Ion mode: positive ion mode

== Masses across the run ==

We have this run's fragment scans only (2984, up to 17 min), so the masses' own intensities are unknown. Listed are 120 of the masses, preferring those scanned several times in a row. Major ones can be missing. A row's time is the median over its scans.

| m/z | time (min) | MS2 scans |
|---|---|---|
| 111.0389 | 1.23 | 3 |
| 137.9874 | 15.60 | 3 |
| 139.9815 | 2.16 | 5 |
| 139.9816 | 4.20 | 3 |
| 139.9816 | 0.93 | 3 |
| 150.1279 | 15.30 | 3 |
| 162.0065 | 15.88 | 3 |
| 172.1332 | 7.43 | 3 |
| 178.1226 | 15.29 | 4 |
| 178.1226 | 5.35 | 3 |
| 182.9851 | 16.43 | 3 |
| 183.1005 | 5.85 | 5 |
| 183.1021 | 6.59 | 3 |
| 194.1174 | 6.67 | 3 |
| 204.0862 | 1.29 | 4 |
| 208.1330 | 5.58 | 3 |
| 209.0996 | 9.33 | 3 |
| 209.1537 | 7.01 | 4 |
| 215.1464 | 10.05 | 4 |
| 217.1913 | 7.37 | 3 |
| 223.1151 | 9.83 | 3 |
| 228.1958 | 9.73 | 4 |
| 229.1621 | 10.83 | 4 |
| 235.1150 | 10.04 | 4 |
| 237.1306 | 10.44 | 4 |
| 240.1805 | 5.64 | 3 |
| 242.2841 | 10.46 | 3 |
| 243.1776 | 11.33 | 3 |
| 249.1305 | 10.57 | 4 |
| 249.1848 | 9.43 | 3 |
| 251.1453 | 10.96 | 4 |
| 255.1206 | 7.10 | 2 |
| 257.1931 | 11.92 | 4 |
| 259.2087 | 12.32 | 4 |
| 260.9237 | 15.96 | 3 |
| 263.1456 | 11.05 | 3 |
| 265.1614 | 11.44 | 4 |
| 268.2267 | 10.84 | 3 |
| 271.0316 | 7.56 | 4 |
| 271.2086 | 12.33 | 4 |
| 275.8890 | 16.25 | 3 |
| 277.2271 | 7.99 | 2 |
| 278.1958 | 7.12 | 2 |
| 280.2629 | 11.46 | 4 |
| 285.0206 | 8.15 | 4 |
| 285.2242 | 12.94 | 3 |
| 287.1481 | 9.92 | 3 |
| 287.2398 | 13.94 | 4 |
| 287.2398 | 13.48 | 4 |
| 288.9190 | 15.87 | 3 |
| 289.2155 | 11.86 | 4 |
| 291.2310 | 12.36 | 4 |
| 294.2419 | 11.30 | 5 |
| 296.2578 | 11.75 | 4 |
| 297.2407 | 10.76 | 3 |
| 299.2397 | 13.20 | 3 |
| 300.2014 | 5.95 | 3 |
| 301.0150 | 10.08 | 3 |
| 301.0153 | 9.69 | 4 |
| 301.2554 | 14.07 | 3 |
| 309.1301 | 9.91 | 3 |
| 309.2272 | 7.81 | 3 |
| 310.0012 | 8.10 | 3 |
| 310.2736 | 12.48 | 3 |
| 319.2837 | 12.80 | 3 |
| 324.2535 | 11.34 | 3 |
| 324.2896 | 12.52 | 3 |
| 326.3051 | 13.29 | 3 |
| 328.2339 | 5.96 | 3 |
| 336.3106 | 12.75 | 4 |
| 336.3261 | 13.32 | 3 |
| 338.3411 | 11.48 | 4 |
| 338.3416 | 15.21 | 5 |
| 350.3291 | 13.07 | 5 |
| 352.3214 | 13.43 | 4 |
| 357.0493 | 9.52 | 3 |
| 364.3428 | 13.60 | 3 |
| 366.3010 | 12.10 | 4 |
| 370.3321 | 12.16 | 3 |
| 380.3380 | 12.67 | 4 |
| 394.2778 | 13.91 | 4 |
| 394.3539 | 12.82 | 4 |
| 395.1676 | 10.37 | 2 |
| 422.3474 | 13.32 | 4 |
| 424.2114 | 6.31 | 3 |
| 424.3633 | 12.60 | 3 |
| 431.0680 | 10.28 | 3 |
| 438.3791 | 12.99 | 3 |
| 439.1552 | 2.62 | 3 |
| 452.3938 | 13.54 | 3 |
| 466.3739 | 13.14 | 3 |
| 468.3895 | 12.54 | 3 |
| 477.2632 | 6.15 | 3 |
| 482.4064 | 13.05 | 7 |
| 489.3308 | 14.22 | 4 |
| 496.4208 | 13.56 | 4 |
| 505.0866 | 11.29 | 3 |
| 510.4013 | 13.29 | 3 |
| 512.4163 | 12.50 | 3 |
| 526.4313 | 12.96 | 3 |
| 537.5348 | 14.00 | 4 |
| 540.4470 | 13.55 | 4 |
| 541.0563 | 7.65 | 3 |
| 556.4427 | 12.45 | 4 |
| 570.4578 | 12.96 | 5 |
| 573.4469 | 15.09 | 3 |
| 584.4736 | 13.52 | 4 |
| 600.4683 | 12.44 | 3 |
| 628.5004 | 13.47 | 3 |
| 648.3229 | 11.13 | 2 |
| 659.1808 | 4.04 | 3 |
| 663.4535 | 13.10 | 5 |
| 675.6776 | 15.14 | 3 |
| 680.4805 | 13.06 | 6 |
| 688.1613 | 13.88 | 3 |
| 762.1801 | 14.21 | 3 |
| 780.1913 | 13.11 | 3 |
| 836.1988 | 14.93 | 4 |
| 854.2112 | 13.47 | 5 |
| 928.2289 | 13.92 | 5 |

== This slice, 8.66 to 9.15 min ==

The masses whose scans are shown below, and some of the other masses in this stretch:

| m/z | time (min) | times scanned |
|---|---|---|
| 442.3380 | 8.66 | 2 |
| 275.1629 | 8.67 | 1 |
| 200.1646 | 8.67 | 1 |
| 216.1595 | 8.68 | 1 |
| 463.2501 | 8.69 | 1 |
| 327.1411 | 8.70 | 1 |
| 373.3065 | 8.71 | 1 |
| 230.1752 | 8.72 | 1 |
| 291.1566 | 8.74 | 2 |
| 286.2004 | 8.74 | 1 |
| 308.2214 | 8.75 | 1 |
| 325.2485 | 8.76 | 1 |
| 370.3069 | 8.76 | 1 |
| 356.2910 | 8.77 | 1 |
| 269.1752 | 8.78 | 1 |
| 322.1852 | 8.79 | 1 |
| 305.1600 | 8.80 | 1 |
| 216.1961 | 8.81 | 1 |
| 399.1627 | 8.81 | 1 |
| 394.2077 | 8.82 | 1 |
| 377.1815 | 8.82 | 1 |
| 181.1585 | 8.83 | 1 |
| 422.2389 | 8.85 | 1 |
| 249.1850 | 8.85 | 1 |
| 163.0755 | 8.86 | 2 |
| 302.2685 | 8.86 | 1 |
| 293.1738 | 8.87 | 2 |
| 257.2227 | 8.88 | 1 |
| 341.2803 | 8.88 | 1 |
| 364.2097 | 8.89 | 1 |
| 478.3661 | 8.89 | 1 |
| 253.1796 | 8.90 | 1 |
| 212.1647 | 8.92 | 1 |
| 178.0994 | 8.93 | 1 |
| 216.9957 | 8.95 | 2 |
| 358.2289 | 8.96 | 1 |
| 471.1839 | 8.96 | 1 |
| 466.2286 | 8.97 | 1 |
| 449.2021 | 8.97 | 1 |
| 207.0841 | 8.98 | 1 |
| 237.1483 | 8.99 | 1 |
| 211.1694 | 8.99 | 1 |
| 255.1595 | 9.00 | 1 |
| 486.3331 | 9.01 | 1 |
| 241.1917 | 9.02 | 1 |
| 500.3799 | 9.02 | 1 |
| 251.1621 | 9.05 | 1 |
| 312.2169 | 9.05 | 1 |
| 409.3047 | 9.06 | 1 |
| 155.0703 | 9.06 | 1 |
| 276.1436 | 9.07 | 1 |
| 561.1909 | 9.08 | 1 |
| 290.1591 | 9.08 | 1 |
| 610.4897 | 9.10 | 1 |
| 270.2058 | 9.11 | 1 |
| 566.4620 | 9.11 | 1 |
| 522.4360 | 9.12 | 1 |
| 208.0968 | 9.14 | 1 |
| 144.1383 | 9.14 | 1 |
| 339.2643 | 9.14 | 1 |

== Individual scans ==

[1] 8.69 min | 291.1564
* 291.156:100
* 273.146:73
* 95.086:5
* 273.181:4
Likely formula C15H24O4 ([M+Na]+, ion C15H24NaO4+). (p = 0.99).
Assigned peaks: 95.086 C7H11+; 273.146 C15H22NaO3+; 291.156 C15H24NaO4+ (precursor)

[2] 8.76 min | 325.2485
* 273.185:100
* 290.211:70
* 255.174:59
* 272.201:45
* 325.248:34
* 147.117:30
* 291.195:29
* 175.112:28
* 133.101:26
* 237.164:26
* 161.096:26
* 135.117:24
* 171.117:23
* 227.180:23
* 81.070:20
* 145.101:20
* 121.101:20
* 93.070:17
Ion formula probably C18H33N2O3+. This ion alone may not settle the call. (p = 0.88).
Assigned peaks: 81.070 C6H9+; 93.070 C7H9+; 121.101 C9H13+; 133.101 C10H13+; 135.117 C10H15+; 145.101 C11H13+; 147.117 C11H15+; 161.096 C11H13O+; 171.117 C13H15+; 175.112 C12H15O+; 227.180 C17H23+; 272.201 C18H26NO+; 290.211 C18H28NO2+; 325.248 C18H33N2O3+ (precursor)

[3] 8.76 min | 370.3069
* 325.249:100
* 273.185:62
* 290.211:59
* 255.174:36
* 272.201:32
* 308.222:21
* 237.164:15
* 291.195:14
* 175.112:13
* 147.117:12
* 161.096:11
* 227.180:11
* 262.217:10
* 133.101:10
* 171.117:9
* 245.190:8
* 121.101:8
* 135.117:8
Mass differences fit C2H7N to 325.249. Low-mass fragments fit 147.117 C11H15+, 135.117 C10H15+, 133.101 C10H13+, 121.101 C9H13+.

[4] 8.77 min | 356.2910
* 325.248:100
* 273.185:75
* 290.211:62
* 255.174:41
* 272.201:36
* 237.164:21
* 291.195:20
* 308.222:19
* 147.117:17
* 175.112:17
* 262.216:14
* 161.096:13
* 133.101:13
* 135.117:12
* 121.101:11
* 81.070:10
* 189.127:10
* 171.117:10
Mass differences fit CH5N to 325.248. Low-mass fragments fit 147.117 C11H15+, 135.117 C10H15+, 133.101 C10H13+, 121.101 C9H13+, 81.070 C6H9+.

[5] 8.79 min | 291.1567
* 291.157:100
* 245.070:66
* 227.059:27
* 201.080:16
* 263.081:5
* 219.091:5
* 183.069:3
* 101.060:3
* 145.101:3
Ion formula C15H24NaO4+; adduct and structure open. This scan alone may not settle the call.

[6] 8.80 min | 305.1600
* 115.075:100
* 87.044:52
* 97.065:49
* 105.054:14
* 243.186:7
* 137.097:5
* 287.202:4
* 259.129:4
Likely formula C14H24O7 ([M+H]+, ion C14H25O7+). (p = 0.85).
Assigned peaks: 87.044 C4H7O2+; 97.065 C6H9O+; 105.054 C4H9O3+; 115.075 C6H11O2+; 137.097 C9H13O+

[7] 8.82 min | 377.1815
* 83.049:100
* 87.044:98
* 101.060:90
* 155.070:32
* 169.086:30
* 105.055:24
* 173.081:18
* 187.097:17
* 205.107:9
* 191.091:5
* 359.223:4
Ion formula probably C17H29O9+. This ion alone may not settle the call. (p = 0.82).
Assigned peaks: 83.049 C5H7O+; 87.044 C4H7O2+; 101.060 C5H9O2+; 105.055 C4H9O3+; 155.070 C8H11O3+; 169.086 C9H13O3+; 173.081 C8H13O4+; 187.097 C9H15O4+; 191.091 C8H15O5+; 205.107 C9H17O5+

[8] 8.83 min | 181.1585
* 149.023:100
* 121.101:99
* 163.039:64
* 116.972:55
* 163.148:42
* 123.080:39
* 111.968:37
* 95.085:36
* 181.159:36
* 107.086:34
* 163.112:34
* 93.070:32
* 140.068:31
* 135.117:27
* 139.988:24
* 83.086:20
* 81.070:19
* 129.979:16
Ion formula C12H21O+; adduct and structure open. (p = 1.00).
Assigned peaks: 81.070 C6H9+; 83.086 C6H11+; 93.070 C7H9+; 95.085 C7H11+; 107.086 C8H11+; 121.101 C9H13+; 123.080 C8H11O+; 135.117 C10H15+; 163.148 C12H19+; 181.159 C12H21O+ (precursor)

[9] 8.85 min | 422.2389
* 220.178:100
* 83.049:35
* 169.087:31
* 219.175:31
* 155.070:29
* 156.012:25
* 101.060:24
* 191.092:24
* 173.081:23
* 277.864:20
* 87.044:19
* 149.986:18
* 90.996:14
Low-mass fragments fit 169.087 C9H13O3+, 87.044 C4H7O2+.

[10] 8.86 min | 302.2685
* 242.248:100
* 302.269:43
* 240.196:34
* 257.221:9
Ion formula probably C17H36NO3+. (p = 0.80).
Assigned peaks: 240.196 C14H26NO2+; 242.248 C15H32NO+; 302.269 C17H36NO3+ (precursor)

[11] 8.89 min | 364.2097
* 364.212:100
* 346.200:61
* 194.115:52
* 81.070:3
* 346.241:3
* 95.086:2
Ion formula probably C18H31NNaO5+. (p = 0.74).
Assigned peaks: 81.070 C6H9+; 95.086 C7H11+; 194.115 C9H17NNaO2+; 346.200 C18H29NNaO4+; 364.212 C18H31NNaO5+ (precursor)

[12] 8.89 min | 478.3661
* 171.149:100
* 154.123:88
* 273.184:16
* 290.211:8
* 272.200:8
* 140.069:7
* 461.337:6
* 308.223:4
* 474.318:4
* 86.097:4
Likely formula C27H47N3O4 ([M+H]+, ion C27H48N3O4+). (p = 0.74).
Assigned peaks: 86.097 C5H12N+; 154.123 C9H16NO+; 171.149 C9H19N2O+; 272.200 C18H26NO+; 273.184 C18H25O2+; 290.211 C18H28NO2+; 308.223 C18H30NO3+; 461.337 C27H45N2O4+

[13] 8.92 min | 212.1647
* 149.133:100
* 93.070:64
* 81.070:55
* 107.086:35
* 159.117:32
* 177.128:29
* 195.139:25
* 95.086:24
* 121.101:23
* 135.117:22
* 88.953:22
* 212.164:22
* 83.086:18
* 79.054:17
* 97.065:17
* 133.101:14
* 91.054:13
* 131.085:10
Ion formula C12H22NO2+; adduct and structure open. (p = 1.00).
Assigned peaks: 79.054 C6H7+; 81.070 C6H9+; 83.086 C6H11+; 91.054 C7H7+; 93.070 C7H9+; 95.086 C7H11+; 97.065 C6H9O+; 107.086 C8H11+; 121.101 C9H13+; 131.085 C10H11+; 133.101 C10H13+; 135.117 C10H15+; 149.133 C11H17+; 159.117 C12H15+; 177.128 C12H17O+; 195.139 C12H19O2+; 212.164 C12H22NO2+ (precursor)

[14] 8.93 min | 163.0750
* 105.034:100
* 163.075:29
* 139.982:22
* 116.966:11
Ion formula C10H11O2+; adduct and structure open. (p = 0.94).
Structure candidates, most likely first: 3-hydroxypropyl benzoate, O=C(OCCCO)c1ccccc1 as [M+H-H2O]+: 0.05; Benzoylacetone, CC(=O)CC(=O)c1ccccc1 as [M+H]+: 0.05; Allyl benzoate, C=CCOC(=O)c1ccccc1 as [M+H]+: 0.04; none of these: 0.86
Assigned peaks: 105.034 C7H5O+; 163.075 C10H11O2+ (precursor)

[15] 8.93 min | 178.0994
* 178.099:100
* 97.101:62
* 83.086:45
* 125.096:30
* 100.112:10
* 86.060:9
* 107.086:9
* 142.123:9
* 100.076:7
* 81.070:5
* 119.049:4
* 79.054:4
Tentatively 8-chlorooctanamide, NC(=O)CCCCCCCCl (C8H16ClNO, [M+H]+). (p = 0.64). Likely class: Fatty Acyls.
Structure candidates for C8H16ClNO [M+H]+, most likely first: 8-chlorooctanamide, NC(=O)CCCCCCCCl: 0.64; none of these: 0.36
Assigned peaks: 79.054 C6H7+; 81.070 C6H9+; 83.086 C6H11+; 86.060 C4H8NO+; 97.101 C7H13+; 100.076 C5H10NO+; 100.112 C6H14N+; 142.123 C8H16NO+; 178.099 C8H17ClNO+ (precursor)

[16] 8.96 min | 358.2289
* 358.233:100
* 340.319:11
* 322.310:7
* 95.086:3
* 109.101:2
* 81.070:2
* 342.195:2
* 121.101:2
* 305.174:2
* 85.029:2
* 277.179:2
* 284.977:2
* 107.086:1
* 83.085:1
Low-mass fragments fit 121.101 C9H13+, 109.101 C8H13+, 107.086 C8H11+, 95.086 C7H11+, 85.029 C4H5O2+, 83.085 C6H11+, 81.070 C6H9+.

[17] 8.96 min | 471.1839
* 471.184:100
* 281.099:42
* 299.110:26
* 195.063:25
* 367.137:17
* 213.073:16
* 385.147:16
Likely CC(O)CC(=O)OC(C)CC(=O)OC(C)CC(=O)OC(C)CC(=O)OC(C)CC(=O)O (C20H32O11, [M+Na]+). (p = 0.78). Likely class: Carboxylic acids and derivatives.
Structure candidates for C20H32O11 [M+Na]+, most likely first: CC(O)CC(=O)OC(C)CC(=O)OC(C)CC(=O)OC(C)CC(=O)OC(C)CC(=O)O: 0.78; none of these: 0.22
Assigned peaks: 195.063 C8H12NaO4+; 213.073 C8H14NaO5+; 281.099 C12H18NaO6+; 299.110 C12H20NaO7+; 471.184 C20H32NaO11+ (precursor)

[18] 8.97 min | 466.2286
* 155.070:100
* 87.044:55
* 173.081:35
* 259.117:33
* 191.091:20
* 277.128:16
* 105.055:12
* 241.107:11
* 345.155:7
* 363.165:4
Comes out with scan 17, and the two masses fit one molecule, C20H32O11, as [M+Na]+ there and [M+NH4]+ here. Likely CC(O)CC(=O)OC(C)CC(=O)OC(C)CC(=O)OC(C)CC(=O)OC(C)CC(=O)O (C20H32O11, [M+NH4]+). (p = 0.74). Likely class: Carboxylic acids and derivatives.
Structure candidates for C20H32O11 [M+NH4]+, most likely first: CC(O)CC(=O)OC(C)CC(=O)OC(C)CC(=O)OC(C)CC(=O)OC(C)CC(=O)O: 0.74; none of these: 0.26
Assigned peaks: 87.044 C4H7O2+; 105.055 C4H9O3+; 155.070 C8H11O3+; 173.081 C8H13O4+; 191.091 C8H15O5+; 241.107 C12H17O5+; 259.117 C12H19O6+; 277.128 C12H21O7+; 345.155 C16H25O8+; 363.165 C16H27O9+

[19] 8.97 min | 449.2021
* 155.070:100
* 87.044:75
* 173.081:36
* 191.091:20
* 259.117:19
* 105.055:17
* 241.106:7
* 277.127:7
Appears at about the same time as scan 17, and the two masses fit one molecule, C20H32O11, as [M+Na]+ there and [M+H]+ here. Tentatively CC(O)CC(=O)OC(C)CC(=O)OC(C)CC(=O)OC(C)CC(=O)OC(C)CC(=O)O (C20H32O11, [M+H]+). (p = 0.52). Likely class: Carboxylic acids and derivatives.
Structure candidates, most likely first: CC(O)CC(=O)OC(C)CC(=O)OC(C)CC(=O)OC(C)CC(=O)OC(C)CC(=O)O as [M+H]+: 0.52; CC(O)CC(=O)OC(C)CC(=O)OCC(OC(=O)CC(C)OC(=O)CC(C)O)C(O)CO as [M+H-H2O]+: 0.06; CC(O)CC(=O)OC(C)CC(=O)OCC(O)C(O)COC(=O)CC(C)OC(=O)CC(C)O as [M+H-H2O]+: 0.05; CC(O)CC(=O)OC(C)CC(=O)OC(CO)C(CO)OC(=O)CC(C)OC(=O)CC(C)O as [M+H-H2O]+: 0.05; CC(O)CC(=O)OCC(OC(=O)CC(C)O)C(COC(=O)CC(C)O)OC(=O)CC(C)O as [M+H-H2O]+: 0.04; none of these: 0.28
Assigned peaks: 87.044 C4H7O2+; 105.055 C4H9O3+; 155.070 C8H11O3+; 173.081 C8H13O4+; 191.091 C8H15O5+; 241.106 C12H17O5+; 259.117 C12H19O6+; 277.127 C12H21O7+

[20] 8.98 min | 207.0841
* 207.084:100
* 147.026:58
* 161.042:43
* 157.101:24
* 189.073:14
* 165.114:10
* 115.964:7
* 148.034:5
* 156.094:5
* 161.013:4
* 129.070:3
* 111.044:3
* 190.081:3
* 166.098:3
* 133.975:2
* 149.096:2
Ion formula probably C12H15OS+. (p = 0.76).
Assigned peaks: 129.070 C10H9+; 147.026 C9H7S+; 149.096 C10H13O+; 157.101 C12H13+; 161.042 C10H9S+; 189.073 C12H13S+; 207.084 C12H15OS+ (precursor)

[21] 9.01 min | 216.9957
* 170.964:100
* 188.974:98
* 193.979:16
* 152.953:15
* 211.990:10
Likely inorganic or metal-containing ion. (p = 0.80)

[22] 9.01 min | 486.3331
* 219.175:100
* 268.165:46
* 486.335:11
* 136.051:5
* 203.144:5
Tentative formulas, best first: C28H44N3O4+, score 0.28.

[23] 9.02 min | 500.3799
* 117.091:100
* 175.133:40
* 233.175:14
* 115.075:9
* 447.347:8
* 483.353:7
Likely PPG (8), CC(O)COC(C)COC(C)COC(C)COC(C)COC(C)COC(C)COC(C)CO (C24H50O9, [M+NH4]+). (p = 0.77). Likely class: Organooxygen compounds.
Structure candidates for C24H50O9 [M+NH4]+, most likely first: PPG (8), CC(O)COC(C)COC(C)COC(C)COC(C)COC(C)COC(C)COC(C)CO: 0.77; OCCCOCCCOCCCOCCCOCCCOCCCOCCCOCCCO: 0.05; CC(O)COC(C)COC(C)COC(C)COCC(C)OCC(C)OCC(C)OCC(C)O: 0.04; none of these: 0.14
Assigned peaks: 115.075 C6H11O2+; 117.091 C6H13O2+; 175.133 C9H19O3+; 233.175 C12H25O4+; 483.353 C24H51O9+

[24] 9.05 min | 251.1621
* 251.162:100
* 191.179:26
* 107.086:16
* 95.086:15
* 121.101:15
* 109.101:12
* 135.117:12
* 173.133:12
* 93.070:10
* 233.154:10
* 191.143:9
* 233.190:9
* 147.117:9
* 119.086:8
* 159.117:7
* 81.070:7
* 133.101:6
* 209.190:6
Low-mass fragments fit 135.117 C10H15+, 109.101 C8H13+, 95.086 C7H11+, 81.070 C6H9+.

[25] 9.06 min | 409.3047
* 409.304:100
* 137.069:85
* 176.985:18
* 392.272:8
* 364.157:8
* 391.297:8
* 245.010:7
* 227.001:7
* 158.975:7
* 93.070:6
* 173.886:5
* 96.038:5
Tentatively 3-hydroxyhexadecanoyl ornithine, CCCCCCCCCCCCCC(O)CC(=O)NC(CCCN)C(=O)O or a related isomer (C21H42N2O4, [M+Na]+). (p = 0.61). Likely class: Carboxylic acids and derivatives. This ion alone may not settle the call.
Assigned peaks: 93.070 C7H9+; 137.069 C5H10N2NaO+; 409.304 C21H42N2NaO4+ (precursor)

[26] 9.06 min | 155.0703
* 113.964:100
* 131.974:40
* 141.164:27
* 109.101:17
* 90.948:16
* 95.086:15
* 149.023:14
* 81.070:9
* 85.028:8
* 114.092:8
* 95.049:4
Ion formula C8H11O3+; adduct and structure open. This scan alone may not settle the call. Much of the strong signal is not assigned to this ion.

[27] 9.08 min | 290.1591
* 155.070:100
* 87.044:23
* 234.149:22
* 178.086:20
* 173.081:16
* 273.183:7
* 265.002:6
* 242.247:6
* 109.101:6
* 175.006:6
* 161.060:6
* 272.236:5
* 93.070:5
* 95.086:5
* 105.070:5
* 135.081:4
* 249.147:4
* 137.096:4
Ion formula probably C13H24NO6+. (p = 0.57).
Assigned peaks: 87.044 C4H7O2+; 93.070 C7H9+; 95.086 C7H11+; 105.070 C8H9+; 109.101 C8H13+; 135.081 C9H11O+; 137.096 C9H13O+; 155.070 C8H11O3+; 161.060 C10H9O2+; 173.081 C8H13O4+; 178.086 C10H12NO2+

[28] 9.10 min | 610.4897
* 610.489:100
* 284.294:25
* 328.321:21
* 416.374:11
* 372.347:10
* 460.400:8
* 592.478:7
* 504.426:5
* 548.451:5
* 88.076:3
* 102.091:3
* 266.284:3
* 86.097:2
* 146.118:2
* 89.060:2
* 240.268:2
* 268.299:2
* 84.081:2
Ion formula probably C32H68NO9+. (p = 0.55).
Structure candidates for C32H67NO9 [M+H]+, most likely first: CCCCCCCCCCCCCCN(CCOCCOCCOCCO)CCOCCOCCOCCOCCO (in silico): 0.14; none of these: 0.86
Assigned peaks: 84.081 C5H10N+; 86.097 C5H12N+; 88.076 C4H10NO+; 102.091 C5H12NO+; 146.118 C7H16NO2+; 240.268 C16H34N+; 266.284 C18H36N+; 268.299 C18H38N+; 284.294 C18H38NO+; 328.321 C20H42NO2+; 372.347 C22H46NO3+; 416.374 C24H50NO4+; 460.400 C26H54NO5+; 504.426 C28H58NO6+; 548.451 C30H62NO7+; 592.478 C32H66NO8+; 610.489 C32H68NO9+ (precursor)

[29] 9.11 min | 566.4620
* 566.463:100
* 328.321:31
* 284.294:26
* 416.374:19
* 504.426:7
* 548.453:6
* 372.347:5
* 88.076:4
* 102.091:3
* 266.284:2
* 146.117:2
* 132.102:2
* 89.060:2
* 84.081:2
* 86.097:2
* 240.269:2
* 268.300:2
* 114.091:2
Ion formula probably C30H64NO8+. (p = 0.61).
Structure candidates for C30H63NO8 [M+H]+, most likely first: CCCCCCCCCCCCCCN(CCOCCOCCOCCO)CCOCCOCCOCCO (in silico): 0.22; none of these: 0.78
Assigned peaks: 84.081 C5H10N+; 86.097 C5H12N+; 88.076 C4H10NO+; 102.091 C5H12NO+; 114.091 C6H12NO+; 132.102 C6H14NO2+; 146.117 C7H16NO2+; 240.269 C16H34N+; 266.284 C18H36N+; 268.300 C18H38N+; 284.294 C18H38NO+; 328.321 C20H42NO2+; 372.347 C22H46NO3+; 416.374 C24H50NO4+; 504.426 C28H58NO6+; 548.453 C30H62NO7+; 566.463 C30H64NO8+ (precursor)

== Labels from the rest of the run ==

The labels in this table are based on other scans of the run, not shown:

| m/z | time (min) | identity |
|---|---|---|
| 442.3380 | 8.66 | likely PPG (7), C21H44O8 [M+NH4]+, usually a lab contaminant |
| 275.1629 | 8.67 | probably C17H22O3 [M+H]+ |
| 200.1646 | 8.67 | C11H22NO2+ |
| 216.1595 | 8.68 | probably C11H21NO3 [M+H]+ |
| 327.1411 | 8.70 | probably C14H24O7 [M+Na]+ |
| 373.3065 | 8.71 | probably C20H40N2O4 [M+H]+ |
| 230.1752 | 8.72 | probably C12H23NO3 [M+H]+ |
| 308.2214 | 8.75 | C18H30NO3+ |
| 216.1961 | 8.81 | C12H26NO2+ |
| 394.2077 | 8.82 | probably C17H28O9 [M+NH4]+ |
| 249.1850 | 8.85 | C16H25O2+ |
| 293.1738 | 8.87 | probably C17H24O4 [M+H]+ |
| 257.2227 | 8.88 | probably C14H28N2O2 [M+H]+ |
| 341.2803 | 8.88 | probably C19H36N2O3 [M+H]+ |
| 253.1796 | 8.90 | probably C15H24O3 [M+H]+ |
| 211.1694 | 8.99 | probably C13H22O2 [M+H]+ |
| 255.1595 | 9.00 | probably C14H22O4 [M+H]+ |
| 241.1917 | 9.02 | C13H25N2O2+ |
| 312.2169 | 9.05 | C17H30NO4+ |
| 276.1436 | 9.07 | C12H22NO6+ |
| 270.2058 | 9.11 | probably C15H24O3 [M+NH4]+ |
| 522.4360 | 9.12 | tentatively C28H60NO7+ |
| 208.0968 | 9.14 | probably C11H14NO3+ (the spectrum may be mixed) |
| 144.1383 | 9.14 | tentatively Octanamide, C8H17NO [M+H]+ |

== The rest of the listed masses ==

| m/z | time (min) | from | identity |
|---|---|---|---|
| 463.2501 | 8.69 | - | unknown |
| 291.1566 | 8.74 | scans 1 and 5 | probably C15H24O4 [M+Na]+ |
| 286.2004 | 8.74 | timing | probably [M+NH4]+ of the molecule that gives 291.1566 (C15H24O4) |
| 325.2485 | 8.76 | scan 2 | tentatively C18H33N2O3+ |
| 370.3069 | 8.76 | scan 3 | unknown |
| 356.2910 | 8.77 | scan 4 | unknown |
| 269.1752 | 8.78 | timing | probably [M+H]+ of the molecule that gives 291.1566 (C15H24O4) |
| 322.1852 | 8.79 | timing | probably [M+NH4]+ of the molecule that gives 305.1600 (C14H24O7) |
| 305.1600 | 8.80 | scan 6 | probably C14H24O7 [M+H]+ |
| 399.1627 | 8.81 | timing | probably [M+Na]+ of the molecule that gives 394.2077 (C17H28O9) |
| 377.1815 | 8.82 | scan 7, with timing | probably [M+H]+ of the molecule that gives 394.2077 (C17H28O9) |
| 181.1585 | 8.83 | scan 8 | C12H21O+ |
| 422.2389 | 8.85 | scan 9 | unknown |
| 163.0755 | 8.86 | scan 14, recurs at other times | C10H11O2+ (perhaps background, or a peak's tail) |
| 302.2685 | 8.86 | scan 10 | tentatively C17H36NO3+ |
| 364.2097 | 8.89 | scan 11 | tentatively C18H31NNaO5+ |
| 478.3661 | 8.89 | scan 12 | probably C27H47N3O4 [M+H]+ |
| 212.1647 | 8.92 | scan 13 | C12H22NO2+ |
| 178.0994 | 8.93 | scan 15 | tentatively 8-chlorooctanamide, C8H16ClNO [M+H]+ |
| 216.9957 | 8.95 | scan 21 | probably an inorganic or metal-containing ion |
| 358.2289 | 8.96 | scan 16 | unknown |
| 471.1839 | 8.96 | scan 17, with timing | probably [M+Na]+ of the molecule that gives 466.2286 (C20H32O11) |
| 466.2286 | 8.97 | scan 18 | likely CC(O)CC(=O)OC(C)CC(=O)OC(C)CC(=O)OC(C)CC(=O)OC(C)CC(=O)O, C20H32O11 [M+NH4]+ |
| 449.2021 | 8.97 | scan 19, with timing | probably [M+H]+ of the molecule that gives 466.2286 (C20H32O11) |
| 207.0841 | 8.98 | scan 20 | tentatively C12H15OS+ |
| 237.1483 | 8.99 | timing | probably [M+H-H2O]+ of the molecule that gives 255.1595 (C14H22O4) |
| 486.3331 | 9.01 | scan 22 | unknown |
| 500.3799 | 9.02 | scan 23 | likely PPG (8), C24H50O9 [M+NH4]+, usually a lab contaminant |
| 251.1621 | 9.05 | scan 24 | unknown |
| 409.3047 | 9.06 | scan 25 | tentatively 3-hydroxyhexadecanoyl ornithine or an isomer, C21H42N2O4 [M+Na]+ |
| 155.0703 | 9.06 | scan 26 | probably C8H11O3+ (the spectrum may be mixed) |
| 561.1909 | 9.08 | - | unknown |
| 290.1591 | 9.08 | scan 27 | tentatively C13H24NO6+ |
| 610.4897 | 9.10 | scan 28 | tentatively C32H68NO9+ |
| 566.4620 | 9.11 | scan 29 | tentatively C30H64NO8+ |
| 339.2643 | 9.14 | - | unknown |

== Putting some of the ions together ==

- At 8.74 min, 3 masses probably come from one molecule, C15H24O4: 291.1566 [M+Na]+, 269.1752 [M+H]+ and 286.2004 [M+NH4]+.
- At 8.80 min, 2 masses probably come from one molecule, C14H24O7: 305.1600 [M+H]+ and 322.1852 [M+NH4]+.
- At 8.82 min, 3 masses probably come from one molecule, C17H28O9: 394.2077 [M+NH4]+, 377.1815 [M+H]+ and 399.1627 [M+Na]+.
- At 8.97 min, 3 masses probably come from one molecule, likely CC(O)CC(=O)OC(C)CC(=O)OC(C)CC(=O)OC(C)CC(=O)OC(C)CC(=O)O (C20H32O11): 466.2286 [M+NH4]+, 449.2021 [M+H]+ and 471.1839 [M+Na]+.
- At 9.00 min, 2 masses probably come from one molecule, C14H22O4: 255.1595 [M+H]+ and 237.1483 [M+H-H2O]+.